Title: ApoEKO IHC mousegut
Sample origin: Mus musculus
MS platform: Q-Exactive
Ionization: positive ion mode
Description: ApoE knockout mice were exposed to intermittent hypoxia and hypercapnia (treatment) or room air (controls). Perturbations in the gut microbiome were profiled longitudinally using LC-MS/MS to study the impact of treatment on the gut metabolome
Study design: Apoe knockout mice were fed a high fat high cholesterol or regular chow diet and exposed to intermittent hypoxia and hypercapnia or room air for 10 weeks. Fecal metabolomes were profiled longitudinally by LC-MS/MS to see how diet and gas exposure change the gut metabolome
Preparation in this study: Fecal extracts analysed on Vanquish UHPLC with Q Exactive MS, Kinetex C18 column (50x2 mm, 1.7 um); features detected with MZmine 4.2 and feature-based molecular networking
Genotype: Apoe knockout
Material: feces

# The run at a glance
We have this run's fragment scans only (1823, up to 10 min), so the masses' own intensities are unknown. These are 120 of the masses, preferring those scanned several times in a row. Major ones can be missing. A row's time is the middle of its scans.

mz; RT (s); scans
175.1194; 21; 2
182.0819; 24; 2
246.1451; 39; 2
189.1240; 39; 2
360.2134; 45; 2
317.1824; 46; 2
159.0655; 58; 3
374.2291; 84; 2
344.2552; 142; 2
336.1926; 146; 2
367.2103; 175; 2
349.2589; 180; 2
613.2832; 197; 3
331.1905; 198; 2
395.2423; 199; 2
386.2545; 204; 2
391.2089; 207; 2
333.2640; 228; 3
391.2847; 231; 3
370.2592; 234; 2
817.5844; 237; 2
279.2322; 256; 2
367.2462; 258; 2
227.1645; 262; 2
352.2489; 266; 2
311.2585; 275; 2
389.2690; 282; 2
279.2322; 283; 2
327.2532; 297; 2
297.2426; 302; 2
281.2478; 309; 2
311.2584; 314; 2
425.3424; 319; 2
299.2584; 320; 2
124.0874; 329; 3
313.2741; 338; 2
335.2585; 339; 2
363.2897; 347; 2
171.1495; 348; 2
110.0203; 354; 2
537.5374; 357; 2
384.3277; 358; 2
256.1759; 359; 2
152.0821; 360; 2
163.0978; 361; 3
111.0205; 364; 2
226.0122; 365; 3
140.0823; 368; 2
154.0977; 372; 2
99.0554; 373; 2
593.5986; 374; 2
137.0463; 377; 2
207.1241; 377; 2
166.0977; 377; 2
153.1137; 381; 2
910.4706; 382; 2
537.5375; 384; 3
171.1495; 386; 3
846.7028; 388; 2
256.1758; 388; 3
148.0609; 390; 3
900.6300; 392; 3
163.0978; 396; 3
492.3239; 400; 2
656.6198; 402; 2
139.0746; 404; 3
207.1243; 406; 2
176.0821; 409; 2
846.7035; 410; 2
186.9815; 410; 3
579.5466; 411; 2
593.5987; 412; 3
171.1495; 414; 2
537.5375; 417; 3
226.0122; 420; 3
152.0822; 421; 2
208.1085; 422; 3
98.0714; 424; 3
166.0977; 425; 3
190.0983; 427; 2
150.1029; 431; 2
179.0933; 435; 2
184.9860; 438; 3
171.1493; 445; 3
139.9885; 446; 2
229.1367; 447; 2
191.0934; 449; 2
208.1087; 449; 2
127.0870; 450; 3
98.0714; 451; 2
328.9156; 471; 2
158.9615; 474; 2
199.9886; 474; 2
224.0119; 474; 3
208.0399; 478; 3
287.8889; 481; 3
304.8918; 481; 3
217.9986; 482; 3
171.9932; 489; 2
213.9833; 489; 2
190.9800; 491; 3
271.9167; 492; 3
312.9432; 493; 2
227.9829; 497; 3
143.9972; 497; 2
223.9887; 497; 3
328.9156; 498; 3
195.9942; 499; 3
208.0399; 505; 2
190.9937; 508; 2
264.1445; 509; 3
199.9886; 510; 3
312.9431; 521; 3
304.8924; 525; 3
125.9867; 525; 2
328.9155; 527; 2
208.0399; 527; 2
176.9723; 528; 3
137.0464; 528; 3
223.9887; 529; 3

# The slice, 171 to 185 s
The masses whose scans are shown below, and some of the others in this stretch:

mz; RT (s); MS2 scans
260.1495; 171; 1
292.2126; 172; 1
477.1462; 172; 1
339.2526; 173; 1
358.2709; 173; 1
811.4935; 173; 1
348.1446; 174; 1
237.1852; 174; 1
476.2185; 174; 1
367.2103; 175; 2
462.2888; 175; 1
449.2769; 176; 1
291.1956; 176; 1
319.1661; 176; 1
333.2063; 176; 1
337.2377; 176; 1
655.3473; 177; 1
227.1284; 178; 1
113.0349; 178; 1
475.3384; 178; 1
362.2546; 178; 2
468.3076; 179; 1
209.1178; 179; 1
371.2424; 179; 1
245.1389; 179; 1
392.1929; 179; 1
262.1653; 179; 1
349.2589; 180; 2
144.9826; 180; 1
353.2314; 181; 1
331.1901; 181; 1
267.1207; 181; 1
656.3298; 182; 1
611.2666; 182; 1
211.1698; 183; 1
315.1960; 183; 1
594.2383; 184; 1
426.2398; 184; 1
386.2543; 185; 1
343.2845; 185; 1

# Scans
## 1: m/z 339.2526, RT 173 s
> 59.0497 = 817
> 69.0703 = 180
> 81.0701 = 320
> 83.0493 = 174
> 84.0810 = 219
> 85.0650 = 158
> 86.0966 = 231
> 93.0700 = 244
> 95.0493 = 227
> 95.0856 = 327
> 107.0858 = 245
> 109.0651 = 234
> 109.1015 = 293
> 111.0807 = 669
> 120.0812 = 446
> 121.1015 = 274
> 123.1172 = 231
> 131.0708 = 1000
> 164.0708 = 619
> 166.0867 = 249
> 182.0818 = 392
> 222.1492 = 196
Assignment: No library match. No confident formula. Low-mass fragments fit 131.0708 C6H11O3+, 123.1172 C9H15+, 121.1015 C9H13+, 120.0812 C8H10N+, 111.0807 C7H11O+, 109.1015 C8H13+, 109.0651 C7H9O+, 107.0858 C8H11+, 95.0856 C7H11+, 95.0493 C6H7O+, 93.0700 C7H9+, 86.0966 C5H12N+, 85.0650 C5H9O+, 84.0810 C5H10N+, 83.0493 C5H7O+, 81.0701 C6H9+, 69.0703 C5H9+, 59.0497 C3H7O+. Often a marker: 120.0812 (phenylalanine immonium), 86.0966 (leucine or isoleucine immonium), 84.0810 (lysine or pipecolate immonium); isomers are possible.

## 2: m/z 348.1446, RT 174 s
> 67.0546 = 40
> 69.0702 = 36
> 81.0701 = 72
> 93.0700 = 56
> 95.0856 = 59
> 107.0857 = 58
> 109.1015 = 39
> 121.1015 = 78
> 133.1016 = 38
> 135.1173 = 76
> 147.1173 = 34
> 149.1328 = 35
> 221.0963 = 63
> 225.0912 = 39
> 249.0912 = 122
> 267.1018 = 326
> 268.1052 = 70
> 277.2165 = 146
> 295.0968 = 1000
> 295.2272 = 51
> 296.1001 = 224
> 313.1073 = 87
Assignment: C18H22NO6+; most likely C18H18O6 as [M+NH4]+. No structure assigned.
Structure candidates for C18H18O6 [M+NH4]+, most likely first:
- O=C(O)CCc1ccc(O)c(-c2cc(CCC(=O)O)ccc2O)c1 (0.21)
- 2,2-bis(3-hydroxyphenyl)hexanedioic acid, O=C(O)CCCC(C(=O)O)(c1cccc(O)c1)c1cccc(O)c1 (0.05)
- none of these (0.74)
Annotated peaks:
- 67.0546 = C5H7+
- 81.0701 = C6H9+
- 93.0700 = C7H9+
- 95.0856 = C7H11+
- 107.0857 = C8H11+
- 121.1015 = C9H13+
- 135.1173 = C10H15+
- 221.0963 = C16H13O+
- 249.0912 = C17H13O2+
- 267.1018 = C17H15O3+
- 295.0968 = C18H15O4+ (loss of 2 H2O + NH3)
- 313.1073 = C18H17O5+ (loss of H2O + NH3)

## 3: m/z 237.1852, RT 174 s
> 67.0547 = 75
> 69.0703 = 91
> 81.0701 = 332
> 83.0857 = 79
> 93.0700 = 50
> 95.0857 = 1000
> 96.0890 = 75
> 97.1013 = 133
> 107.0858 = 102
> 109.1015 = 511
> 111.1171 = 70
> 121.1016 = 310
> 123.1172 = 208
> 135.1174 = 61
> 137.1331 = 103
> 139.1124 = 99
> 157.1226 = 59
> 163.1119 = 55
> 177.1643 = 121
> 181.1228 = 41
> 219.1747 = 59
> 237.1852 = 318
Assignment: C15H25O2+; most likely C15H24O2 as [M+H]+. No structure assigned.
Annotated peaks:
- 67.0547 = C5H7+
- 69.0703 = C5H9+
- 81.0701 = C6H9+
- 83.0857 = C6H11+
- 93.0700 = C7H9+
- 95.0857 = C7H11+
- 97.1013 = C7H13+
- 107.0858 = C8H11+
- 109.1015 = C8H13+
- 111.1171 = C8H15+
- 121.1016 = C9H13+
- 123.1172 = C9H15+
- 135.1174 = C10H15+
- 137.1331 = C10H17+
- 139.1124 = C9H15O+ (loss of C6H10O)
- 157.1226 = C9H17O2+ (loss of C6H8)
- 163.1119 = C11H15O+ (loss of C4H10O)
- 177.1643 = C13H21+ (loss of C2H4O2)
- 181.1228 = C11H17O2+ (loss of C4H8)
- 219.1747 = C15H23O+ (loss of H2O)
- 237.1852 = C15H25O2+ (precursor)

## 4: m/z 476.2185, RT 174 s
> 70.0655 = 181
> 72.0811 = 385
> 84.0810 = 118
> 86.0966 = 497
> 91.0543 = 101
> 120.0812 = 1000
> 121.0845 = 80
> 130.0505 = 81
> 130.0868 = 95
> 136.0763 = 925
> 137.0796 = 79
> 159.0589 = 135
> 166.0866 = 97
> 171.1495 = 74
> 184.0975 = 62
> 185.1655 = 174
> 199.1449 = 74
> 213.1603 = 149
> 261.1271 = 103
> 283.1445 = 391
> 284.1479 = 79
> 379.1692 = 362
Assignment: C27H30N3O5+; most likely C27H29N3O5 as [M+H]+. No structure assigned.
Structure candidates for C27H29N3O5 [M+H]+, most likely first:
- Phe-Tyr-Phe, NC(Cc1ccccc1)C(=O)NC(Cc1ccc(O)cc1)C(=O)NC(Cc1ccccc1)C(=O)O (0.47)
- Phe-Phe-Tyr, NC(Cc1ccccc1)C(=O)NC(Cc1ccccc1)C(=O)NC(Cc1ccc(O)cc1)C(=O)O (0.10)
- Tyr-Phe-Phe, NC(Cc1ccc(O)cc1)C(=O)NC(Cc1ccccc1)C(=O)NC(Cc1ccccc1)C(=O)O (0.09)
- none of these (0.34)
Annotated peaks:
- 70.0655 = C4H8N+
- 72.0811 = C4H10N+
- 84.0810 = C5H10N+
- 86.0966 = C5H12N+
- 91.0543 = C7H7+
- 120.0812 = C8H10N+
- 130.0505 = C5H8NO3+
- 130.0868 = C6H12NO2+
- 136.0763 = C8H10NO+
- 166.0866 = C9H12NO2+
- 171.1495 = C9H19N2O+
- 184.0975 = C9H14NO3+
- 185.1655 = C10H21N2O+
- 199.1449 = C10H19N2O2+
- 213.1603 = C11H21N2O2+
- 283.1445 = C17H19N2O2+
- 379.1692 = C25H21N3O+•

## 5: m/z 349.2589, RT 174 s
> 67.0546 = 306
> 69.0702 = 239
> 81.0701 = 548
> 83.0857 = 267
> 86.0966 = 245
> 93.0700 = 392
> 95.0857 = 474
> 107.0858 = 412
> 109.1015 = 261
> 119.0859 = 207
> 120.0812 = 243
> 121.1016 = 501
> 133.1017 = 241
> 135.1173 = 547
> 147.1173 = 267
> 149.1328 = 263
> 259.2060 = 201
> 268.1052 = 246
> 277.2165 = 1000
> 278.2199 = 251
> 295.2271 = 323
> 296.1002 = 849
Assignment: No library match. No confident formula. Neutral losses: 3 H2O to 295.2271. Low-mass fragments fit 149.1328 C11H17+, 147.1173 C11H15+, 135.1173 C10H15+, 133.1017 C10H13+, 121.1016 C9H13+, 120.0812 C8H10N+, 119.0859 C9H11+, 109.1015 C8H13+, 107.0858 C8H11+, 95.0857 C7H11+, 93.0700 C7H9+, 86.0966 C5H12N+, 83.0857 C6H11+, 81.0701 C6H9+, 69.0702 C5H9+, 67.0546 C5H7+. Often a marker: 120.0812 (phenylalanine immonium), 86.0966 (leucine or isoleucine immonium); isomers are possible.

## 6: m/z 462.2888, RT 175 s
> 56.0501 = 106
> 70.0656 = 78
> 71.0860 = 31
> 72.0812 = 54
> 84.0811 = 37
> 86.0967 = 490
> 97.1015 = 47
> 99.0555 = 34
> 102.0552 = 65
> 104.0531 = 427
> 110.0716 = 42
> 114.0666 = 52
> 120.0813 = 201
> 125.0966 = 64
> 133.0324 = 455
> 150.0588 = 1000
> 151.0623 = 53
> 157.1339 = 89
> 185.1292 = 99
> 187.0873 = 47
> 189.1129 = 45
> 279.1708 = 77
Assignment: Tentative composition C23H44NO6S+. A better scan would help confirm this.
Annotated peaks:
- 56.0501 = C3H6N+
- 70.0656 = C4H8N+
- 72.0812 = C4H10N+
- 86.0967 = C5H12N+
- 97.1015 = C7H13+
- 102.0552 = C4H8NO2+
- 104.0531 = C4H10NS+
- 120.0813 = C8H10N+
- 125.0966 = C8H13O+
- 133.0324 = C5H9O2S+
- 150.0588 = C5H12NO2S+
- 189.1129 = C9H17O4+

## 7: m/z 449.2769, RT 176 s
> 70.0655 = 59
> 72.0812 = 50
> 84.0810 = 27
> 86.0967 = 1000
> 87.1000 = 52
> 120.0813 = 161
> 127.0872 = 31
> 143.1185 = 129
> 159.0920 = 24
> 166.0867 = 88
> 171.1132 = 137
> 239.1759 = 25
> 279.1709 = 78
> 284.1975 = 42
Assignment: C23H37N4O5+; most likely C23H36N4O5 as [M+H]+. No structure assigned.
Annotated peaks:
- 70.0655 = C4H8N+
- 72.0812 = C4H10N+
- 86.0967 = C5H12N+
- 120.0813 = C8H10N+
- 143.1185 = C7H15N2O+
- 166.0867 = C9H12NO2+
- 171.1132 = C8H15N2O2+
- 279.1709 = C15H23N2O3+
- 284.1975 = C14H26N3O3+

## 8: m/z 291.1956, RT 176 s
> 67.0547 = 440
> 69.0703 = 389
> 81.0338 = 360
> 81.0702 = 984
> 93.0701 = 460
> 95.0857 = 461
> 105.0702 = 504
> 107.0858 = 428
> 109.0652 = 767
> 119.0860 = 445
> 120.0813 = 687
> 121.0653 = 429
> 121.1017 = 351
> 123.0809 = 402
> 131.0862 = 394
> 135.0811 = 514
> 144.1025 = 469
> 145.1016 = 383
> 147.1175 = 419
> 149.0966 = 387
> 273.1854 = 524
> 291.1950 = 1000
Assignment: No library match. No confident formula. Neutral losses: H2O to 273.1854. Low-mass fragments fit 149.0966 C10H13O+, 147.1175 C11H15+, 145.1016 C11H13+, 135.0811 C9H11O+, 131.0862 C10H11+, 123.0809 C8H11O+, 121.1017 C9H13+, 121.0653 C8H9O+, 119.0860 C9H11+, 109.0652 C7H9O+, 107.0858 C8H11+, 105.0702 C8H9+, 95.0857 C7H11+, 93.0701 C7H9+, 81.0702 C6H9+, 81.0338 C5H5O+, 69.0703 C5H9+, 67.0547 C5H7+.

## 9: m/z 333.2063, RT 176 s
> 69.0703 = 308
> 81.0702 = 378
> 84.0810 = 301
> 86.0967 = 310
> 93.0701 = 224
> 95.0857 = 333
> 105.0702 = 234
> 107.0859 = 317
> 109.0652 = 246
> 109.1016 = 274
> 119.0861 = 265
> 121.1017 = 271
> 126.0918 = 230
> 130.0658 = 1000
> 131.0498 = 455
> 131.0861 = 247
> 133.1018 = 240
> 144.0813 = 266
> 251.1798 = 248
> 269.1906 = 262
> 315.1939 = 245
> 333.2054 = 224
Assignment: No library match. No confident formula. Neutral losses: CH2O2 + H2O to 269.1906. Low-mass fragments fit 144.0813 C10H10N+, 133.1018 C10H13+, 131.0861 C10H11+, 130.0658 C9H8N+, 126.0918 C7H12NO+, 121.1017 C9H13+, 119.0861 C9H11+, 109.1016 C8H13+, 109.0652 C7H9O+, 107.0859 C8H11+, 105.0702 C8H9+, 95.0857 C7H11+, 93.0701 C7H9+, 86.0967 C5H12N+, 84.0810 C5H10N+, 81.0702 C6H9+, 69.0703 C5H9+. Often a marker: 130.0658 (indole methylene), 86.0967 (leucine or isoleucine immonium), 84.0810 (lysine or pipecolate immonium); isomers are possible.

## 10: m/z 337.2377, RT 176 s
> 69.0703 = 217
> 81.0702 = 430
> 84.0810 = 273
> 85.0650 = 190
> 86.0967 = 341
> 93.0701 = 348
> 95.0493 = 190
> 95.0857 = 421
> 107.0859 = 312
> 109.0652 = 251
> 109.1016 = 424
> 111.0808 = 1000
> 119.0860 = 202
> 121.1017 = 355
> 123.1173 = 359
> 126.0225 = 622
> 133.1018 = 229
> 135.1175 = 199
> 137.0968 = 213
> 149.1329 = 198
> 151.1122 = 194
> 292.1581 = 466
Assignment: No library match. No confident formula. Low-mass fragments fit 151.1122 C10H15O+, 149.1329 C11H17+, 137.0968 C9H13O+, 135.1175 C10H15+, 133.1018 C10H13+, 123.1173 C9H15+, 121.1017 C9H13+, 119.0860 C9H11+, 111.0808 C7H11O+, 109.1016 C8H13+, 109.0652 C7H9O+, 107.0859 C8H11+, 95.0857 C7H11+, 95.0493 C6H7O+, 93.0701 C7H9+, 86.0967 C5H12N+, 85.0650 C5H9O+, 84.0810 C5H10N+, 81.0702 C6H9+, 69.0703 C5H9+. Often a marker: 86.0967 (leucine or isoleucine immonium), 84.0810 (lysine or pipecolate immonium); isomers are possible.

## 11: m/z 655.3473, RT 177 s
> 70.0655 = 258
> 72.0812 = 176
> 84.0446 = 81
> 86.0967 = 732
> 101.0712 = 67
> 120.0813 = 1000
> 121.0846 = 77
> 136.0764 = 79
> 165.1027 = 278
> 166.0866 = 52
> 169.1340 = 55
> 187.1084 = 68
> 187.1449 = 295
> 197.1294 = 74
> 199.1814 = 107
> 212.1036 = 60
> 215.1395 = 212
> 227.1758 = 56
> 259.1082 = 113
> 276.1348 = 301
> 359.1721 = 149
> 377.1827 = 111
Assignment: C33H47N6O8+; most likely C33H46N6O8 as [M+H]+. No structure assigned. Class: Carboxylic acids and derivatives.
Annotated peaks:
- 70.0655 = C4H8N+
- 72.0812 = C4H10N+
- 84.0446 = C4H6NO+
- 86.0967 = C5H12N+
- 101.0712 = C4H9N2O+
- 120.0813 = C8H10N+
- 136.0764 = C8H10NO+
- 165.1027 = C9H13N2O+
- 166.0866 = C9H12NO2+
- 169.1340 = C9H17N2O+
- 187.1084 = C8H15N2O3+
- 187.1449 = C9H19N2O2+
- 197.1294 = C10H17N2O2+
- 199.1814 = C11H23N2O+
- 212.1036 = C9H14N3O3+
- 215.1395 = C10H19N2O3+
- 227.1758 = C12H23N2O2+
- 259.1082 = C14H15N2O3+
- 276.1348 = C14H18N3O3+
- 377.1827 = C18H25N4O5+

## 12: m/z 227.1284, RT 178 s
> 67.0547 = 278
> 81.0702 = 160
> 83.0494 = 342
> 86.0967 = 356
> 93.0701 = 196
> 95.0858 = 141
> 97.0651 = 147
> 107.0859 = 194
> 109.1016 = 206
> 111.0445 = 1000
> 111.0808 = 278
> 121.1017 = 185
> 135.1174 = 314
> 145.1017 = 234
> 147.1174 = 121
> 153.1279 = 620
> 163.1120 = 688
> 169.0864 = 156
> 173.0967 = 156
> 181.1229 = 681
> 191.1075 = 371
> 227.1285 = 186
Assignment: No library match. No confident formula. Neutral losses: 2 H2O to 191.1075, CH2O2 to 181.1229, CH2O2 + H2O to 163.1120, C2H2O3 to 153.1279. Low-mass fragments fit 163.1120 C11H15O+, 153.1279 C10H17O+, 147.1174 C11H15+, 135.1174 C10H15+, 121.1017 C9H13+, 111.0808 C7H11O+, 111.0445 C6H7O2+, 109.1016 C8H13+, 107.0859 C8H11+, 97.0651 C6H9O+, 95.0858 C7H11+, 93.0701 C7H9+, 86.0967 C5H12N+, 83.0494 C5H7O+, 81.0702 C6H9+, 67.0547 C5H7+. Often a marker: 86.0967 (leucine or isoleucine immonium); isomers are possible.

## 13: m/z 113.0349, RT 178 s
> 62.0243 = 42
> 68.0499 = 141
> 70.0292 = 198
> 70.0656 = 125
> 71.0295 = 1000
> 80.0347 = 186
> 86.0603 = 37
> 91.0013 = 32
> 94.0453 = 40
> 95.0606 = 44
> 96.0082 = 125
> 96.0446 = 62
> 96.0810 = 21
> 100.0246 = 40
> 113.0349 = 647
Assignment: C4H5N2O2+; most likely C4H4N2O2 as [M+H]+. No structure assigned. Much of the strong signal is not assigned to this ion.

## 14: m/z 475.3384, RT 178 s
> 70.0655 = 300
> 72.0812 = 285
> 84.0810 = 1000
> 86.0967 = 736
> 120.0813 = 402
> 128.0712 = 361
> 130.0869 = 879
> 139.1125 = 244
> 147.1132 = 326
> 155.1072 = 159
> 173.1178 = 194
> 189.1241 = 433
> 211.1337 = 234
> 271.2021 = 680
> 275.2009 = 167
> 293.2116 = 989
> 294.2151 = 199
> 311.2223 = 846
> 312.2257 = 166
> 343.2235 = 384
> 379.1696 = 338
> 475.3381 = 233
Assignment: Tentative composition C24H47N2O7+.
Annotated peaks:
- 70.0655 = C4H8N+
- 72.0812 = C4H10N+
- 84.0810 = C5H10N+
- 86.0967 = C5H12N+
- 120.0813 = C8H10N+
- 128.0712 = C6H10NO2+
- 130.0869 = C6H12NO2+
- 139.1125 = C9H15O+
- 147.1132 = C6H15N2O2+
- 155.1072 = C9H15O2+
- 173.1178 = C9H17O3+
- 189.1241 = C8H17N2O3+
- 211.1337 = C12H19O3+
- 271.2021 = C14H27N2O3+
- 311.2223 = C18H31O4+
- 343.2235 = C17H31N2O5+
- 475.3381 = C24H47N2O7+ (precursor)

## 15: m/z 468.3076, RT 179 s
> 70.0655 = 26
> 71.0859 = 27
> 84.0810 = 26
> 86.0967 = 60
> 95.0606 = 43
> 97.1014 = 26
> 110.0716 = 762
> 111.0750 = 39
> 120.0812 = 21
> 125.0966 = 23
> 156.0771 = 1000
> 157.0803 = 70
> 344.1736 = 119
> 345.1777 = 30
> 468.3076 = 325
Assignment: C24H42N3O6+; most likely C24H41N3O6 as [M+H]+. No structure assigned.
Annotated peaks:
- 86.0967 = C5H12N+
- 95.0606 = C5H7N2+
- 110.0716 = C5H8N3+
- 156.0771 = C6H10N3O2+
- 468.3076 = C24H42N3O6+ (precursor)

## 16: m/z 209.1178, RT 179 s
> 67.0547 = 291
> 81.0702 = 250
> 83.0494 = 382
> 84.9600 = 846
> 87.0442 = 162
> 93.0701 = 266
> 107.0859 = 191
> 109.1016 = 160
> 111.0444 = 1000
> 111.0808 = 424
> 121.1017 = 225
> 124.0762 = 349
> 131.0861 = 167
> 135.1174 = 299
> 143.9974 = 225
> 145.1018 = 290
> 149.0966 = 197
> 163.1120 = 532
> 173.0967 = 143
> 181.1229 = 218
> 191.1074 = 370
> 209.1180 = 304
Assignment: Ion formula C12H17O3+; adduct and structure open. Possibly formed in the source.
Annotated peaks:
- 67.0547 = C5H7+
- 81.0702 = C6H9+
- 83.0494 = C5H7O+
- 87.0442 = C4H7O2+
- 93.0701 = C7H9+
- 107.0859 = C8H11+
- 109.1016 = C8H13+
- 111.0444 = C6H7O2+ (loss of C6H10O)
- 111.0808 = C7H11O+ (loss of C5H6O2)
- 121.1017 = C9H13+ (loss of C3H4O3)
- 131.0861 = C10H11+ (loss of C2H6O3)
- 135.1174 = C10H15+ (loss of C2H2O3)
- 145.1018 = C11H13+ (loss of CH2O2 + H2O)
- 149.0966 = C10H13O+ (loss of C2H4O2)
- 163.1120 = C11H15O+ (loss of CH2O2)
- 173.0967 = C12H13O+ (loss of 2 H2O)
- 181.1229 = C11H17O2+ (loss of CO)
- 191.1074 = C12H15O2+ (loss of H2O)
- 209.1180 = C12H17O3+ (precursor)

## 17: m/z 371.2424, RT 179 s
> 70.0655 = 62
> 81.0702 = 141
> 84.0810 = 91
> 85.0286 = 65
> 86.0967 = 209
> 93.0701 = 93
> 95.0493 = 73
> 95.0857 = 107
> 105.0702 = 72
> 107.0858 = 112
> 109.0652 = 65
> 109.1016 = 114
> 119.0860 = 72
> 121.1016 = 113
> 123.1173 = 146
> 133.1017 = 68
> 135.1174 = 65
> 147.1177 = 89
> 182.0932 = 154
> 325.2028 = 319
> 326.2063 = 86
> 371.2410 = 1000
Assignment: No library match. No confident formula. Low-mass fragments fit 147.1177 C11H15+, 135.1174 C10H15+, 133.1017 C10H13+, 123.1173 C9H15+, 121.1016 C9H13+, 119.0860 C9H11+, 109.1016 C8H13+, 109.0652 C7H9O+, 107.0858 C8H11+, 105.0702 C8H9+, 95.0857 C7H11+, 95.0493 C6H7O+, 93.0701 C7H9+, 86.0967 C5H12N+, 85.0286 C4H5O2+, 84.0810 C5H10N+, 81.0702 C6H9+, 70.0655 C4H8N+. Often a marker: 86.0967 (leucine or isoleucine immonium), 84.0810 (lysine or pipecolate immonium), 70.0655 (proline immonium); isomers are possible.

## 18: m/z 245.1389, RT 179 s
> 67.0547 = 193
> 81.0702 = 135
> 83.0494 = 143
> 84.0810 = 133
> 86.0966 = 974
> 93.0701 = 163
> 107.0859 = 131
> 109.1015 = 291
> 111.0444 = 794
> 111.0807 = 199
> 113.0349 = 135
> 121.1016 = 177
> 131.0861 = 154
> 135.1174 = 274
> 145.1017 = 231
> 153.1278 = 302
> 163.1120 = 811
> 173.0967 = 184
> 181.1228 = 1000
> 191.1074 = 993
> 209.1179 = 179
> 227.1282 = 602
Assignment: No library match. No confident formula. Neutral losses: H2O to 227.1282, 2 H2O to 209.1179, 3 H2O to 191.1074, CH2O2 + H2O to 181.1228. Low-mass fragments fit 153.1278 C10H17O+, 135.1174 C10H15+, 121.1016 C9H13+, 111.0807 C7H11O+, 111.0444 C6H7O2+, 109.1015 C8H13+, 107.0859 C8H11+, 93.0701 C7H9+, 86.0966 C5H12N+, 84.0810 C5H10N+, 83.0494 C5H7O+, 81.0702 C6H9+, 67.0547 C5H7+. Often a marker: 86.0966 (leucine or isoleucine immonium); isomers are possible.

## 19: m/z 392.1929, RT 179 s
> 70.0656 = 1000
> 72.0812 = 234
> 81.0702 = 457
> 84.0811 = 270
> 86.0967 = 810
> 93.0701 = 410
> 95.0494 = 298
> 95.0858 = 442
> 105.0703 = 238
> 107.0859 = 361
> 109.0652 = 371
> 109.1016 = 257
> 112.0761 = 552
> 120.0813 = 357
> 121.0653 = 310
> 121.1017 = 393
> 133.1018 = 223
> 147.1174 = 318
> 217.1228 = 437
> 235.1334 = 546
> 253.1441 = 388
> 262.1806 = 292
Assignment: Tentative composition C17H30NO9+. The call may need more than this one scan.
Annotated peaks:
- 81.0702 = C6H9+
- 93.0701 = C7H9+
- 95.0494 = C6H7O+
- 95.0858 = C7H11+
- 105.0703 = C8H9+
- 107.0859 = C8H11+
- 109.0652 = C7H9O+
- 109.1016 = C8H13+
- 121.0653 = C8H9O+
- 121.1017 = C9H13+
- 133.1018 = C10H13+
- 147.1174 = C11H15+
- 217.1228 = C14H17O2+
- 235.1334 = C14H19O3+
- 253.1441 = C14H21O4+
- 262.1806 = C16H24NO2+

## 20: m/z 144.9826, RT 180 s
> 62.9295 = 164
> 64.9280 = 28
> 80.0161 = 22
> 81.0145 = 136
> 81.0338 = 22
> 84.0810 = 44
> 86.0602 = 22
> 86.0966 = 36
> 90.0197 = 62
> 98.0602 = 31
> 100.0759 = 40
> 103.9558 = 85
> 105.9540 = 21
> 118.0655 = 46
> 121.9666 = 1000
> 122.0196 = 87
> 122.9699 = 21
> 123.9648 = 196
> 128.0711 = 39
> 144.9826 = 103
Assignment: Reads as inorganic or metal-containing ion.

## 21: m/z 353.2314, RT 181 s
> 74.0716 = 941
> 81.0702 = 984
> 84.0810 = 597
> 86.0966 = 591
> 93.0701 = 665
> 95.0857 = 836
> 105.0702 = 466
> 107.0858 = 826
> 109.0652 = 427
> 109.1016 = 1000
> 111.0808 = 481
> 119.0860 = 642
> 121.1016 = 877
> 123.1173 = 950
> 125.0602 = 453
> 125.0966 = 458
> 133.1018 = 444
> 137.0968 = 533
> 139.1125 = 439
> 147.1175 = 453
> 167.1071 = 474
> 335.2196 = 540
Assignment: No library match. Formula candidates: C16H29N6O3+, score 0.34. Low-mass fragments fit 147.1175 C11H15+, 139.1125 C9H15O+, 137.0968 C9H13O+, 133.1018 C10H13+, 125.0966 C8H13O+, 125.0602 C7H9O2+, 123.1173 C9H15+, 121.1016 C9H13+, 119.0860 C9H11+, 111.0808 C7H11O+, 109.1016 C8H13+, 109.0652 C7H9O+, 107.0858 C8H11+, 105.0702 C8H9+, 95.0857 C7H11+, 93.0701 C7H9+, 86.0966 C5H12N+, 84.0810 C5H10N+, 81.0702 C6H9+, 74.0716 C2H8N3+. Often a marker: 86.0966 (leucine or isoleucine immonium), 84.0810 (lysine or pipecolate immonium); isomers are possible.

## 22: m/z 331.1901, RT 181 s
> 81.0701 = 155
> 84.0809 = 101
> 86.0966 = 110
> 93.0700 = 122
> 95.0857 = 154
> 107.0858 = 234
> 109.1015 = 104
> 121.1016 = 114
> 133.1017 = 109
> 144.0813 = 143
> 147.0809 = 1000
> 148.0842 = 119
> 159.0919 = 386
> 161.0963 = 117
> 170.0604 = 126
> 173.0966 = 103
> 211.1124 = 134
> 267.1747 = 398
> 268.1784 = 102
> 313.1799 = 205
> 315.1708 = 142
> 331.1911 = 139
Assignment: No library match. No confident formula. Neutral losses: H2O to 313.1799, CH2O2 + H2O to 267.1747. Low-mass fragments fit 159.0919 C10H11N2+, 144.0813 C10H10N+, 133.1017 C10H13+, 121.1016 C9H13+, 109.1015 C8H13+, 107.0858 C8H11+, 95.0857 C7H11+, 93.0700 C7H9+, 86.0966 C5H12N+, 84.0809 C5H10N+, 81.0701 C6H9+. Often a marker: 159.0919 (tryptophan immonium); isomers are possible.

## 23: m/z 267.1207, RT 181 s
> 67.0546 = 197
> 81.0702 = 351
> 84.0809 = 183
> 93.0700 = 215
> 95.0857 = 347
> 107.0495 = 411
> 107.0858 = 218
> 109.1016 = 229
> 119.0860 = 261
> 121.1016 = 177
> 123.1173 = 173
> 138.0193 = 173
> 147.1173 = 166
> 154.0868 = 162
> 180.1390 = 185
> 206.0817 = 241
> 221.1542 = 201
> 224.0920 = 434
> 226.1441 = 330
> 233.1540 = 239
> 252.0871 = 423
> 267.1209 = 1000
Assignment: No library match. No confident formula. Low-mass fragments fit 123.1173 C9H15+, 121.1016 C9H13+, 109.1016 C8H13+, 107.0858 C8H11+, 95.0857 C7H11+, 93.0700 C7H9+, 84.0809 C5H10N+, 81.0702 C6H9+, 67.0546 C5H7+. Often a marker: 84.0809 (lysine or pipecolate immonium); isomers are possible.

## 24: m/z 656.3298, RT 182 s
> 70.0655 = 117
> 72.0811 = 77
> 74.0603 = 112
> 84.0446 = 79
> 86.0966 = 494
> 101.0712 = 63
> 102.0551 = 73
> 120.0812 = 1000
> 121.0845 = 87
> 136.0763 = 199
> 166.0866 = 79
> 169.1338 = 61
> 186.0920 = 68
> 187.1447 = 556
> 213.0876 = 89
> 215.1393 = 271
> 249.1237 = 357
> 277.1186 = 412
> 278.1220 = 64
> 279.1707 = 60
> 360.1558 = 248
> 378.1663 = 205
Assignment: C33H46N5O9+; most likely C33H45N5O9 as [M+H]+. No structure assigned. Class: Carboxylic acids and derivatives.
Structure candidates for C33H45N5O9 [M+H]+, most likely first:
- CCC(C)C(NC(=O)C(NC(=O)C(CCC(=O)O)NC(=O)C(N)Cc1ccccc1)C(C)O)C(=O)NC(Cc1ccccc1)C(=O)O (in silico) (0.07)
- CC(C)CC(NC(=O)C(NC(=O)C(CCC(=O)O)NC(=O)C(N)Cc1ccccc1)C(C)O)C(=O)NC(Cc1ccccc1)C(=O)O (in silico) (0.06)
- none of these (0.87)
Annotated peaks:
- 70.0655 = C4H8N+
- 72.0811 = C4H10N+
- 74.0603 = C3H8NO+
- 84.0446 = C4H6NO+
- 86.0966 = C5H12N+
- 101.0712 = C4H9N2O+
- 102.0551 = C4H8NO2+
- 120.0812 = C8H10N+
- 136.0763 = C8H10NO+
- 166.0866 = C9H12NO2+
- 169.1338 = C9H17N2O+
- 186.0920 = C12H12NO+
- 187.1447 = C9H19N2O2+
- 213.0876 = C9H13N2O4+
- 215.1393 = C10H19N2O3+
- 249.1237 = C13H17N2O3+
- 277.1186 = C14H17N2O4+
- 279.1707 = C15H23N2O3+
- 360.1558 = C18H22N3O5+
- 378.1663 = C18H24N3O6+

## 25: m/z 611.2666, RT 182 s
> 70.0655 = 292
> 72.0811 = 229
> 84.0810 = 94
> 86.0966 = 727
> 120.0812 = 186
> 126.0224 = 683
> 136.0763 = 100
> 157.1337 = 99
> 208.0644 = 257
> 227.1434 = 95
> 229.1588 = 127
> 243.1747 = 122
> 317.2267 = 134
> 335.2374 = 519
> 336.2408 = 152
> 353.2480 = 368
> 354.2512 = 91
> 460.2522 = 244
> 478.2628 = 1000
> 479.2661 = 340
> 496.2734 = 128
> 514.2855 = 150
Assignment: C26H47N2O10S2+; most likely C26H43NO10S2 as [M+NH4]+. No structure assigned.
Annotated peaks:
- 70.0655 = C4H8N+
- 72.0811 = C4H10N+
- 84.0810 = C5H10N+
- 86.0966 = C5H12N+
- 120.0812 = C8H10N+
- 126.0224 = C2H8NO3S+
- 136.0763 = C8H10NO+
- 157.1337 = C8H17N2O+
- 208.0644 = C7H14NO4S+
- 227.1434 = C16H19O+
- 229.1588 = C16H21O+
- 243.1747 = C17H23O+
- 514.2855 = C26H44NO7S+ (loss of H3NO3S)

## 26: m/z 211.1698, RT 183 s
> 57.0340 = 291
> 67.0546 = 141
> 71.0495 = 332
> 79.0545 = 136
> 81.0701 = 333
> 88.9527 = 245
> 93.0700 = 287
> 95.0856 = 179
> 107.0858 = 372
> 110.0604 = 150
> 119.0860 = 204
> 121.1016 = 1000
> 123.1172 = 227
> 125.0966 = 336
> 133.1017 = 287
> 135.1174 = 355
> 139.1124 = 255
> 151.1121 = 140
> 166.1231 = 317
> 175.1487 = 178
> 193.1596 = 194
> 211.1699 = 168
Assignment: Ion formula C13H23O2+; adduct and structure open.
Annotated peaks:
- 57.0340 = C3H5O+
- 67.0546 = C5H7+
- 71.0495 = C4H7O+
- 79.0545 = C6H7+
- 81.0701 = C6H9+
- 93.0700 = C7H9+
- 95.0856 = C7H11+
- 107.0858 = C8H11+
- 121.1016 = C9H13+ (loss of C4H10O2)
- 123.1172 = C9H15+ (loss of C4H8O2)
- 125.0966 = C8H13O+ (loss of C5H10O)
- 133.1017 = C10H13+
- 135.1174 = C10H15+ (loss of C3H8O2)
- 139.1124 = C9H15O+ (loss of C4H8O)
- 151.1121 = C10H15O+ (loss of C3H8O)
- 175.1487 = C13H19+ (loss of 2 H2O)
- 193.1596 = C13H21O+ (loss of H2O)
- 211.1699 = C13H23O2+ (precursor)

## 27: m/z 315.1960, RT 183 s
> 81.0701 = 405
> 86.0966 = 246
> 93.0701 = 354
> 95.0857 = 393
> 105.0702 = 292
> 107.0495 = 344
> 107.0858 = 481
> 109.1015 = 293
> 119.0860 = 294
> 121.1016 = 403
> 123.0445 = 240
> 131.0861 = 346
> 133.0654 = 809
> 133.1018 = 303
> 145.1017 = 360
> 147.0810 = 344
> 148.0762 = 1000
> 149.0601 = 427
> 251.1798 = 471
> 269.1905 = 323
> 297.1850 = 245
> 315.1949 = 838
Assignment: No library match. No confident formula. Neutral losses: H2O to 297.1850, CH2O2 to 269.1905, CH2O2 + H2O to 251.1798. Low-mass fragments fit 145.1017 C11H13+, 133.1018 C10H13+, 131.0861 C10H11+, 123.0445 C7H7O2+, 121.1016 C9H13+, 119.0860 C9H11+, 109.1015 C8H13+, 107.0858 C8H11+, 107.0495 C7H7O+, 105.0702 C8H9+, 95.0857 C7H11+, 93.0701 C7H9+, 86.0966 C5H12N+, 81.0701 C6H9+. Often a marker: 86.0966 (leucine or isoleucine immonium); isomers are possible.

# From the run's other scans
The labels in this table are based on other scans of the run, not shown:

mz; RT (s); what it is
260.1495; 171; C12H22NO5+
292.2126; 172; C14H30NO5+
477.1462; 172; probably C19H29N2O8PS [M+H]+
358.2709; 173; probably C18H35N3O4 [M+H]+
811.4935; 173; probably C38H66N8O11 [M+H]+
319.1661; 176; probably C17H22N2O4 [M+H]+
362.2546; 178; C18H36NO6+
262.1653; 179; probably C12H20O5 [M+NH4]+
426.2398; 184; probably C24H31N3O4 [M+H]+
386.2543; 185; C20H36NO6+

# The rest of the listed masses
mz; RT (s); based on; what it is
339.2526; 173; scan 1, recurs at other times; not assigned (perhaps background, or a peak's tail)
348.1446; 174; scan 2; probably C18H18O6 [M+NH4]+
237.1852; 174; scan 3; probably C15H24O2 [M+H]+
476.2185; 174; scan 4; probably C27H29N3O5 [M+H]+
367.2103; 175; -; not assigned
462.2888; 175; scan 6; tentatively C23H44NO6S+
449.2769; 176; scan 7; probably C23H36N4O5 [M+H]+
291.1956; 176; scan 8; not assigned
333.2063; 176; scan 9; not assigned
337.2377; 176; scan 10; not assigned
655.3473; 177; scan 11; probably C33H46N6O8 [M+H]+
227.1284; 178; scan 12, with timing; probably [M+H-H2O]+ of the molecule that gives 262.1653 (C12H20O5)
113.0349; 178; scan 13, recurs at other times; probably C4H4N2O2 [M+H]+ (the spectrum may be mixed) (perhaps background, or a peak's tail)
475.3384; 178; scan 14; tentatively C24H47N2O7+
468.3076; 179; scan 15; probably C24H41N3O6 [M+H]+
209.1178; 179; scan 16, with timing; probably [M+H-2H2O]+ of the molecule that gives 262.1653 (C12H20O5)
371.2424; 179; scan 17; not assigned
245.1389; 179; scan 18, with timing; probably [M+H]+ of the molecule that gives 262.1653 (C12H20O5)
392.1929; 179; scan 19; tentatively C17H30NO9+
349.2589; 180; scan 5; not assigned
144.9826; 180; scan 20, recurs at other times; probably an inorganic or metal-containing ion (perhaps background, or a peak's tail)
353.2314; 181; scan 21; not assigned
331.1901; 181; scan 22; not assigned
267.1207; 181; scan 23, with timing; probably [M+Na]+ of the molecule that gives 262.1653 (C12H20O5)
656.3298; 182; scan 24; probably C33H45N5O9 [M+H]+
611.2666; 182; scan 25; probably C26H43NO10S2 [M+NH4]+
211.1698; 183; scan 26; C13H23O2+
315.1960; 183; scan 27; not assigned
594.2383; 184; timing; probably [M+H]+ of the molecule that gives 611.2666 (C26H43NO10S2)
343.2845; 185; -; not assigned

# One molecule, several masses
- At 179 s, 5 masses probably come from one molecule, C12H20O5: 262.1653 [M+NH4]+, 245.1389 [M+H]+, 267.1207 [M+Na]+, 227.1284 [M+H-H2O]+ and 209.1178 [M+H-2H2O]+.
- At 182 s, 2 masses probably come from one molecule, C26H43NO10S2: 611.2666 [M+NH4]+ and 594.2383 [M+H]+.